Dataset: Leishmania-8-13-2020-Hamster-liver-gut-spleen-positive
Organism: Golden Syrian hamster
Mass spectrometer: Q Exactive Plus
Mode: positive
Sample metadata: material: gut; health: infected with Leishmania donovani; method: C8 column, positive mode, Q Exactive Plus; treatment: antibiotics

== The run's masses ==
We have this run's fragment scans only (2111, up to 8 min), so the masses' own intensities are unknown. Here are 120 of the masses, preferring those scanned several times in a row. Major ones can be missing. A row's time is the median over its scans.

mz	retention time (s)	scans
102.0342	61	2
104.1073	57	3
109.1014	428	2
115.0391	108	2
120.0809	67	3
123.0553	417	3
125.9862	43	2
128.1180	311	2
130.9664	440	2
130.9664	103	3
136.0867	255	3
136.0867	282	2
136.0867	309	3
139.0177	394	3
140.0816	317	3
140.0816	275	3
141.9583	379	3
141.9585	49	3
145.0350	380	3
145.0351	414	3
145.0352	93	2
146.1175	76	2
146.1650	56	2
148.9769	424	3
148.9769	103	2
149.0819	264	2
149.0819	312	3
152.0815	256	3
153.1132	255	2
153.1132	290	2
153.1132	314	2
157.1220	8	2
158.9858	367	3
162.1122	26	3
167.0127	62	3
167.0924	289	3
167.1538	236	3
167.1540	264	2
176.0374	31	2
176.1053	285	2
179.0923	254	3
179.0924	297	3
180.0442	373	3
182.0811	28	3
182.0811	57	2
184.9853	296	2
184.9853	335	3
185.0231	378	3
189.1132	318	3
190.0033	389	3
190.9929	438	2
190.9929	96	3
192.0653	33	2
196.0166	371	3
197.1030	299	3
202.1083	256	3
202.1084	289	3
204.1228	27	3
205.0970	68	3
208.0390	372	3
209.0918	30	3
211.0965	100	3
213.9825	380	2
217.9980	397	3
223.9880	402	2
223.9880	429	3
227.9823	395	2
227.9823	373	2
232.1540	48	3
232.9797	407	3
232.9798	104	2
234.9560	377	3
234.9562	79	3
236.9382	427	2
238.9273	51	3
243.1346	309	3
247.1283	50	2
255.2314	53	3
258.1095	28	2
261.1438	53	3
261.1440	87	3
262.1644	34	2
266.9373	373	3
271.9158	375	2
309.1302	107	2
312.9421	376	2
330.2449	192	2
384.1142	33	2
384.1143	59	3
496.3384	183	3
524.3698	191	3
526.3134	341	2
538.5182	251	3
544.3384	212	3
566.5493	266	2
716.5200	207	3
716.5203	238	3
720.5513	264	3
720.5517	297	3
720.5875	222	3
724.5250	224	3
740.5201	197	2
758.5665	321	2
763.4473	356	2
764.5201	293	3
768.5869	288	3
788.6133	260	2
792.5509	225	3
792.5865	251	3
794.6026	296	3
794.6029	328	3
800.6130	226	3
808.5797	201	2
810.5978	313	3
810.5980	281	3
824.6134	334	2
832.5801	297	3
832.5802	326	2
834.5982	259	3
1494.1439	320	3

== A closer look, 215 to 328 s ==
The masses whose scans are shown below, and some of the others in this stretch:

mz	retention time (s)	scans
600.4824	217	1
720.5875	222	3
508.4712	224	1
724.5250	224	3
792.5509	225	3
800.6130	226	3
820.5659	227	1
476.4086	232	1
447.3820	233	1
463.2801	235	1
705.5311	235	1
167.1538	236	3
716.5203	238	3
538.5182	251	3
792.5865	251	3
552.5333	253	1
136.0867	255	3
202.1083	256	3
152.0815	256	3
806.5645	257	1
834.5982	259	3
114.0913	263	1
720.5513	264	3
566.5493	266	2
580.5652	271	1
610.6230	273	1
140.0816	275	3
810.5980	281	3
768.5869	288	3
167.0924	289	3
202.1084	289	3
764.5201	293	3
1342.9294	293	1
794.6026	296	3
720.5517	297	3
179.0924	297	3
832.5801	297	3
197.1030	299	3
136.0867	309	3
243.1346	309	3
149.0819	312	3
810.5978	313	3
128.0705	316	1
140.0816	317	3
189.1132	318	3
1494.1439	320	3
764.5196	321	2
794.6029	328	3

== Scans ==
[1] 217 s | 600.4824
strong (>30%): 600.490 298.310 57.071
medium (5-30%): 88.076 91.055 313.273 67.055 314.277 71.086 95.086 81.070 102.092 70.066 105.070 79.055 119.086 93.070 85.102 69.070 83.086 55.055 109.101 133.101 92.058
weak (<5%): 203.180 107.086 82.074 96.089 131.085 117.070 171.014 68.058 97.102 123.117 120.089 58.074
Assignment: Ranked ion formulas (unconfirmed): C34H66NO7+, score 0.87. If C34H66NO7+: peaks explained: 313.273 C19H37O3+, 298.310 C19H40NO+, 203.180 C15H23+, 133.101 C10H13+, 131.085 C10H11+, 123.117 C9H15+, 119.086 C9H11+, 117.070 C9H9+, 109.101 C8H13+, 107.086 C8H11+, 105.070 C8H9+, 102.092 C5H12NO+, 97.102 C7H13+, 95.086 C7H11+, 93.070 C7H9+, 91.055 C7H7+, 88.076 C4H10NO+, 85.102 C6H13+, 83.086 C6H11+, 81.070 C6H9+, 79.055 C6H7+, 71.086 C5H11+, 70.066 C4H8N+, 69.070 C5H9+, 67.055 C5H7+, 57.071 C4H9+, 55.055 C4H7+.

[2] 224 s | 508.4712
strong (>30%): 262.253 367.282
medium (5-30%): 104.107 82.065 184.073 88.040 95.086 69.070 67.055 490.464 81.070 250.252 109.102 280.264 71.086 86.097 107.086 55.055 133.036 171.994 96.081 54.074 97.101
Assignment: Tentatively the lipid Cer 32:2;O2 (C32H61NO3, [M+H]+).
Assigned peaks: m/z 55.055 C4H7+; m/z 67.055 C5H7+; m/z 69.070 C5H9+; m/z 71.086 C5H11+; m/z 81.070 C6H9+; m/z 82.065 C5H8N+; m/z 86.097 C5H12N+; m/z 88.040 C3H6NO2+; m/z 95.086 C7H11+; m/z 96.081 C6H10N+; m/z 97.101 C7H13+; m/z 104.107 C5H14NO+; m/z 107.086 C8H11+; m/z 109.102 C8H13+; m/z 262.253 C18H32N+; m/z 280.264 C18H34NO+; m/z 490.464 C32H60NO2+ loss of H2O

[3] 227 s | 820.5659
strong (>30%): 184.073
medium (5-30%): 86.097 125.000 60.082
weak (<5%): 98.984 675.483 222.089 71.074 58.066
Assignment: Ion formula probably C43H83NO11P+.
Assigned peaks: m/z 60.082 C3H10N+; m/z 86.097 C5H12N+; m/z 125.000 C2H6O4P+; m/z 184.073 C5H15NO4P+

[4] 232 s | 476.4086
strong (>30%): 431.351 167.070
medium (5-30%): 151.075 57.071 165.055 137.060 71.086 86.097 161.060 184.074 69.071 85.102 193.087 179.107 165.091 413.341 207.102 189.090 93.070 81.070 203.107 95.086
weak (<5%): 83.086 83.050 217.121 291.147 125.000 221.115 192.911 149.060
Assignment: Low-mass fragments fit 95.086 C7H11+, 93.070 C7H9+, 86.097 C5H12N+, 85.102 C6H13+, 81.070 C6H9+, 71.086 C5H11+, 69.071 C5H9+, 57.071 C4H9+.

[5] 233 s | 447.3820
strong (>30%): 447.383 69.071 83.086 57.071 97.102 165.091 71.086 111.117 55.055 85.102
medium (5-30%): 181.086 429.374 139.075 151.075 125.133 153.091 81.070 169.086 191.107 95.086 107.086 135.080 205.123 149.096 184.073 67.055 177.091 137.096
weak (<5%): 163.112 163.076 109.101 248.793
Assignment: C29H51O3+; most likely C29H50O3 as [M+H]+. No structure assigned.
Assigned peaks: m/z 55.055 C4H7+; m/z 57.071 C4H9+; m/z 67.055 C5H7+; m/z 69.071 C5H9+; m/z 71.086 C5H11+; m/z 81.070 C6H9+; m/z 83.086 C6H11+; m/z 85.102 C6H13+; m/z 95.086 C7H11+; m/z 97.102 C7H13+; m/z 107.086 C8H11+; m/z 109.101 C8H13+; m/z 111.117 C8H15+; m/z 125.133 C9H17+; m/z 135.080 C9H11O+; m/z 137.096 C9H13O+; m/z 139.075 C8H11O2+; m/z 149.096 C10H13O+; m/z 151.075 C9H11O2+; m/z 153.091 C9H13O2+; m/z 163.076 C10H11O2+; m/z 163.112 C11H15O+; m/z 165.091 C10H13O2+; m/z 169.086 C9H13O3+; m/z 177.091 C11H13O2+; m/z 181.086 C10H13O3+; m/z 191.107 C12H15O2+; m/z 205.123 C13H17O2+; m/z 429.374 C29H49O2+ loss of H2O; m/z 447.383 C29H51O3+ (precursor)

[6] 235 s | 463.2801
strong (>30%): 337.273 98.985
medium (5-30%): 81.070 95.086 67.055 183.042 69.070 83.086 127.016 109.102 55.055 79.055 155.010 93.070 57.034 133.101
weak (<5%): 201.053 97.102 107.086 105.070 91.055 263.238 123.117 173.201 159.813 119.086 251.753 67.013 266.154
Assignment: Tentatively CCCCCC=CCC=CCCCCCCCC(=O)OCC(O)COP(=O)(O)OCC or a related isomer (C23H43O7P, [M+H]+).
Assigned peaks: m/z 55.055 C4H7+; m/z 57.034 C3H5O+; m/z 67.055 C5H7+; m/z 69.070 C5H9+; m/z 79.055 C6H7+; m/z 81.070 C6H9+; m/z 83.086 C6H11+; m/z 93.070 C7H9+; m/z 95.086 C7H11+; m/z 97.102 C7H13+; m/z 98.985 H4O4P+; m/z 105.070 C8H9+; m/z 107.086 C8H11+; m/z 109.102 C8H13+; m/z 127.016 C2H8O4P+; m/z 133.101 C10H13+; m/z 155.010 C3H8O5P+; m/z 183.042 C5H12O5P+; m/z 201.053 C5H14O6P+; m/z 337.273 C21H37O3+

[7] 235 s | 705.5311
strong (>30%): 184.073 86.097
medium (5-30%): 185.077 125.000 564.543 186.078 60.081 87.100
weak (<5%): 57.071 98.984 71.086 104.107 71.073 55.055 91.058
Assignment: Low-mass fragments fit 86.097 C5H12N+, 60.081 C3H10N+.

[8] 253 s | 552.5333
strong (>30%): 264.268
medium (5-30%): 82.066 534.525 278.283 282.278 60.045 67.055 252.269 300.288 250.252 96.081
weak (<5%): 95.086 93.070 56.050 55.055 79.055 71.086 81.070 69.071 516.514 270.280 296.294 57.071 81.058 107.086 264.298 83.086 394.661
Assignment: C35H70NO3+; most likely C35H69NO3 as [M+H]+. No structure assigned. Likely class: Sphingolipids.
Assigned peaks: m/z 55.055 C4H7+; m/z 56.050 C3H6N+; m/z 60.045 C2H6NO+; m/z 67.055 C5H7+; m/z 69.071 C5H9+; m/z 71.086 C5H11+; m/z 79.055 C6H7+; m/z 81.070 C6H9+; m/z 82.066 C5H8N+; m/z 93.070 C7H9+; m/z 95.086 C7H11+; m/z 96.081 C6H10N+; m/z 250.252 C17H32N+; m/z 252.269 C17H34N+; m/z 264.268 C18H34N+; m/z 534.525 C35H68NO2+ loss of H2O

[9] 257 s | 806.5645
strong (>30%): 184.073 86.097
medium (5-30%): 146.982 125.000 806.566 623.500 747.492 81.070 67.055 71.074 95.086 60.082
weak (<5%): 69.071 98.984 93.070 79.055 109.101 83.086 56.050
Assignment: Probably PC 38:6, C46H80NO8P, as [M+H]+.
Assigned peaks: m/z 60.082 C3H10N+; m/z 67.055 C5H7+; m/z 69.071 C5H9+; m/z 81.070 C6H9+; m/z 86.097 C5H12N+; m/z 95.086 C7H11+; m/z 125.000 C2H6O4P+; m/z 184.073 C5H15NO4P+; m/z 806.566 C46H81NO8P+ (precursor)

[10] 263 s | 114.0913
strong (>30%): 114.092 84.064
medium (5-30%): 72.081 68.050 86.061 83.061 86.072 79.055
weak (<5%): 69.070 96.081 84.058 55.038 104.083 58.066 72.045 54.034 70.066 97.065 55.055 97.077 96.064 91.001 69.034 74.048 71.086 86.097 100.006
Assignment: The ion is C6H12NO+.
Assigned peaks: m/z 54.034 C3H4N+ loss of C3H8O; m/z 55.055 C4H7+ loss of C2H5NO; m/z 58.066 C3H8N+ loss of C3H4O; m/z 68.050 C4H6N+ loss of C2H6O; m/z 69.070 C5H9+ loss of CH3NO; m/z 70.066 C4H8N+ loss of C2H4O; m/z 72.045 C3H6NO+ loss of C3H6; m/z 72.081 C4H10N+ loss of C2H2O; m/z 79.055 C6H7+ loss of H2O + NH3; m/z 86.061 C4H8NO+ loss of C2H4; m/z 96.081 C6H10N+ loss of H2O; m/z 97.065 C6H9O+ loss of NH3; m/z 114.092 C6H12NO+ (precursor)

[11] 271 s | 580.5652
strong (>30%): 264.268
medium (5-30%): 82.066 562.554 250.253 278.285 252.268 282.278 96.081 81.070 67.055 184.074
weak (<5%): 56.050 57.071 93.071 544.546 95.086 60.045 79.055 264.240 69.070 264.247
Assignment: Cer 18:1;O2/19:0, C37H73NO3, [M+H]+; ceramide by its class-specific fragments.
Assigned peaks: m/z 56.050 C3H6N+; m/z 57.071 C4H9+; m/z 67.055 C5H7+; m/z 81.070 C6H9+; m/z 82.066 C5H8N+; m/z 93.071 C7H9+; m/z 96.081 C6H10N+; m/z 250.253 C17H32N+; m/z 252.268 C17H34N+; m/z 264.268 C18H34N+; m/z 278.285 C19H36N+

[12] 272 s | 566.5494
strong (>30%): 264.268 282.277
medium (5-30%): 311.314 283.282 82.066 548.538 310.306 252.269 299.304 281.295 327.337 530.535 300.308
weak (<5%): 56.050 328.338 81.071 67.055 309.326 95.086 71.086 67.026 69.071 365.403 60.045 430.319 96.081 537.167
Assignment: Tentatively the lipid Cer 36:1;O2 (C36H71NO3, [M+H]+).
Assigned peaks: m/z 56.050 C3H6N+; m/z 67.055 C5H7+; m/z 81.071 C6H9+; m/z 82.066 C5H8N+; m/z 95.086 C7H11+; m/z 252.269 C17H34N+; m/z 264.268 C18H34N+

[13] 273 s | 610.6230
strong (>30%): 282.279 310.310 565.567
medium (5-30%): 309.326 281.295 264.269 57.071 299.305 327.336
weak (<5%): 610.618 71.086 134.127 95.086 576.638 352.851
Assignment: Ranked ion formulas (unconfirmed): C38H80N3O2+, score 0.80. Top candidate: [M+H]+ of C38H79N3O2. If C38H80N3O2+: assigned product ions: 565.567 C36H73N2O2+, 310.310 C20H40NO+, 309.326 C20H41N2+, 299.305 C18H39N2O+, 282.279 C18H36NO+, 281.295 C18H37N2+, 264.269 C18H34N+, 71.086 C5H11+, 57.071 C4H9+. Precursor loses C2H7N to 565.567.

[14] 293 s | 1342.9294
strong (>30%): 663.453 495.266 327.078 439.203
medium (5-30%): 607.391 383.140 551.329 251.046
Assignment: Ion formula probably C84H130NO8P2+. Another ion of the same compound would help confirm this.
Assigned peaks: m/z 251.046 C5H17O7P2+

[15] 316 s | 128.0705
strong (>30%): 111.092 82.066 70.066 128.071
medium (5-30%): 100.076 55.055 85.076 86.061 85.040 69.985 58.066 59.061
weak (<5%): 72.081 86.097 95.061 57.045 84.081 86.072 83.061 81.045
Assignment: The ion is C6H10NO2+.
Assigned peaks: m/z 55.055 C4H7+ loss of C2H3NO2; m/z 58.066 C3H8N+ loss of C3H2O2; m/z 70.066 C4H8N+ loss of C2H2O2; m/z 72.081 C4H10N+ loss of C2O2; m/z 82.066 C5H8N+ loss of CH2O2; m/z 86.061 C4H8NO+ loss of C2H2O; m/z 100.076 C5H10NO+ loss of CO; m/z 128.071 C6H10NO2+ (precursor)
Structure candidates, most likely first: N-Isobutyrylglycine, CC(C)C(=O)NCC(=O)O as [M+H-H2O]+ (0.11); N-butyrylglycine, CCCC(=O)NCC(=O)O as [M+H-H2O]+ (0.04); Baikiain, O=C(O)C1CC=CCN1 as [M+H]+ (0.03); other (0.82)

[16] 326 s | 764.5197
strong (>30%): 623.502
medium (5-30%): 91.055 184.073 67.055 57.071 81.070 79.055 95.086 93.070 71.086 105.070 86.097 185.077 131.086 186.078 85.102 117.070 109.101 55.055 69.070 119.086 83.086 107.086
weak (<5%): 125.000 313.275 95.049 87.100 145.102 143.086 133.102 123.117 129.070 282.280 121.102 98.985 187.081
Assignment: The ion is C43H75NO8P+.
Assigned peaks: m/z 55.055 C4H7+; m/z 57.071 C4H9+; m/z 67.055 C5H7+; m/z 69.070 C5H9+; m/z 71.086 C5H11+; m/z 79.055 C6H7+; m/z 81.070 C6H9+; m/z 83.086 C6H11+; m/z 85.102 C6H13+; m/z 86.097 C5H12N+; m/z 91.055 C7H7+; m/z 93.070 C7H9+; m/z 95.049 C6H7O+; m/z 95.086 C7H11+; m/z 105.070 C8H9+; m/z 107.086 C8H11+; m/z 109.101 C8H13+; m/z 117.070 C9H9+; m/z 119.086 C9H11+; m/z 125.000 C2H6O4P+; m/z 131.086 C10H11+; m/z 184.073 C5H15NO4P+; m/z 313.275 C19H37O3+

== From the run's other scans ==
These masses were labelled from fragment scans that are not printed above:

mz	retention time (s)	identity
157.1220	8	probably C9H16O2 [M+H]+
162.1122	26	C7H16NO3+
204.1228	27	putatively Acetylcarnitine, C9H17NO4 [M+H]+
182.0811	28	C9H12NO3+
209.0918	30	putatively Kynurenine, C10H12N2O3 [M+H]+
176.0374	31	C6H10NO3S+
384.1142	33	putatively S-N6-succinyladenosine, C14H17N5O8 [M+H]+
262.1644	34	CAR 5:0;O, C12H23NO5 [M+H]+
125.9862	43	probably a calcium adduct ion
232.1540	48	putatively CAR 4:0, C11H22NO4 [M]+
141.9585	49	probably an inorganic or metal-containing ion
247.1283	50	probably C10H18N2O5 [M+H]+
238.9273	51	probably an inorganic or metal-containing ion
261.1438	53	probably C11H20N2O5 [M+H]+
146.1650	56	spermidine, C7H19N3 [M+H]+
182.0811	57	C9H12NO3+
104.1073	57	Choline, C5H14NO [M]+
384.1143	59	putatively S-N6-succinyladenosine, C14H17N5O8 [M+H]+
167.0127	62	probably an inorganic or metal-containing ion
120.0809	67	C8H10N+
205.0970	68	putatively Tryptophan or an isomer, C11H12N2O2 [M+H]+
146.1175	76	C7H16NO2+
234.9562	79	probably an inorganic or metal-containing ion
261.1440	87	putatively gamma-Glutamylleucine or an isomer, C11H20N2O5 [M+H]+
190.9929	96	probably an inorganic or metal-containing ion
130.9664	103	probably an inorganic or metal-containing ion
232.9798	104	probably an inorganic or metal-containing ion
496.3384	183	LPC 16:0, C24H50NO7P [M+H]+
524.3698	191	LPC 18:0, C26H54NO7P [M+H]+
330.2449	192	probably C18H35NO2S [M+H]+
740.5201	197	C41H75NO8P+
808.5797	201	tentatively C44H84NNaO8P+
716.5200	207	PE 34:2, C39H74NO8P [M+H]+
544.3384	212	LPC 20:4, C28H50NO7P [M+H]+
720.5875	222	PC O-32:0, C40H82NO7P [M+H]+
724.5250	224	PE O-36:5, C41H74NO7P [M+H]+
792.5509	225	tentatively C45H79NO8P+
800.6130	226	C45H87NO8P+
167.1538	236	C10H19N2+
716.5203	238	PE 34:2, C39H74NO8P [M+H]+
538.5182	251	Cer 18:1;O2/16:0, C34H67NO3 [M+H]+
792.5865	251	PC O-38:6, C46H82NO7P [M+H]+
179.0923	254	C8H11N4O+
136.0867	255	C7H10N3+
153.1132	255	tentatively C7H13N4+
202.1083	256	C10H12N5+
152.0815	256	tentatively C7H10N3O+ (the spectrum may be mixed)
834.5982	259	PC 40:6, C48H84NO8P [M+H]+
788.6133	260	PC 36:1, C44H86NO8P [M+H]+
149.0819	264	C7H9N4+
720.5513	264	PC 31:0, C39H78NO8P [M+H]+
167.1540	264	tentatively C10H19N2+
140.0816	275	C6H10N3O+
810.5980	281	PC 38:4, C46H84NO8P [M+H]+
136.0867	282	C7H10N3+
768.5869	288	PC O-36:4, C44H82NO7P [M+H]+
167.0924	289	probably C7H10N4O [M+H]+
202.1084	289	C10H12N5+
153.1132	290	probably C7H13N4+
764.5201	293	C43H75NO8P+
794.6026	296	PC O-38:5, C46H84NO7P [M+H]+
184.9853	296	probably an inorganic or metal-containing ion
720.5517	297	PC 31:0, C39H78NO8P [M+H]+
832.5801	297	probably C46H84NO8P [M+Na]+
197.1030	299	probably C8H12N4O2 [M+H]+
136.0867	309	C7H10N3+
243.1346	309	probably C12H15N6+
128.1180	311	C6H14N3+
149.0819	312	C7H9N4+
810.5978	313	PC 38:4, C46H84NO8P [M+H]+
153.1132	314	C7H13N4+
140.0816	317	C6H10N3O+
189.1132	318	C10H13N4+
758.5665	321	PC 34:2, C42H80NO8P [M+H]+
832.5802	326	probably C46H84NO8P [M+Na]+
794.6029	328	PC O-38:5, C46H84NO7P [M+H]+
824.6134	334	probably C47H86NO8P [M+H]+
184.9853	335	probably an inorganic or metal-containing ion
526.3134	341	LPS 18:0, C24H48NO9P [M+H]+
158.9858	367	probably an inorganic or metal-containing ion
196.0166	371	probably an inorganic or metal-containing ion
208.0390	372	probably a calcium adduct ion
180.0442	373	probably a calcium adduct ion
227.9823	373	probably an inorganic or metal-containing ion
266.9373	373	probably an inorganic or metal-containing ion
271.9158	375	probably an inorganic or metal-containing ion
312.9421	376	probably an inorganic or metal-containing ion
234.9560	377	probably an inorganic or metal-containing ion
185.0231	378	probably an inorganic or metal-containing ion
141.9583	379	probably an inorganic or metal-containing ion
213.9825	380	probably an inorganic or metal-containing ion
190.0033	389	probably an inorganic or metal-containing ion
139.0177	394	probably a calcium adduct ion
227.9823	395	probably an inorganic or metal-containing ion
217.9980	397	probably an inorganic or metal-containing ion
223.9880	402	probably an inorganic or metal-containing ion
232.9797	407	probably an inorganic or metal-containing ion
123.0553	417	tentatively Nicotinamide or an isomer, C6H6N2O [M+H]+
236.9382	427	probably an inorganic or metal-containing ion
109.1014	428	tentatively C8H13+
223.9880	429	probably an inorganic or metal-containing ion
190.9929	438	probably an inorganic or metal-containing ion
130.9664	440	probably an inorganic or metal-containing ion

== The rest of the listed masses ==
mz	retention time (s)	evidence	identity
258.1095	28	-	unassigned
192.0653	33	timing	probably [M+H-NH3]+ of the molecule that gives 209.0918 (putatively Kynurenine)
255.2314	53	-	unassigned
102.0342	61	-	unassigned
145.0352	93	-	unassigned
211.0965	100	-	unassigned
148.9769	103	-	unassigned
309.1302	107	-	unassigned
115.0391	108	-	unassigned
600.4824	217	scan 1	unassigned
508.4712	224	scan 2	tentatively Cer 32:2;O2, C32H61NO3 [M+H]+
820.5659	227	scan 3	tentatively C43H83NO11P+
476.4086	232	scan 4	unassigned
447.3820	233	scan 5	probably C29H50O3 [M+H]+
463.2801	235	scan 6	tentatively CCCCCC=CCC=CCCCCCCCC(=O)OCC(O)COP(=O)(O)OCC or an isomer, C23H43O7P [M+H]+
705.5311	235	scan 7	unassigned
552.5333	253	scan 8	probably C35H69NO3 [M+H]+
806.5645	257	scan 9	likely PC 38:6, C46H80NO8P [M+H]+
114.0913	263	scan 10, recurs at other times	C6H12NO+ (perhaps background, or a peak's tail)
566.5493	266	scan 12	tentatively Cer 36:1;O2, C36H71NO3 [M+H]+
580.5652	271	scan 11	Cer 18:1;O2/19:0, C37H73NO3 [M+H]+
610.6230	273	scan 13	unassigned
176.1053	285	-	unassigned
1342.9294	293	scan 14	tentatively C84H130NO8P2+
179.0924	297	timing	probably [M+H-H2O]+ of the molecule that gives 197.1030 (C8H12N4O2)
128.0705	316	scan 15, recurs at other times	C6H10NO2+ (perhaps background, or a peak's tail)
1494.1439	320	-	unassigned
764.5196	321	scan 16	C43H75NO8P+
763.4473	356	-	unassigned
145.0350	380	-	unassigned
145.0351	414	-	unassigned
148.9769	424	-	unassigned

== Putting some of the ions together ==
- At 30 s, 2 masses probably come from one molecule, putatively Kynurenine (C10H12N2O3): 209.0918 [M+H]+ and 192.0653 [M+H-NH3]+.
- At 299 s, 2 masses probably come from one molecule, C8H12N4O2: 197.1030 [M+H]+ and 179.0924 [M+H-H2O]+.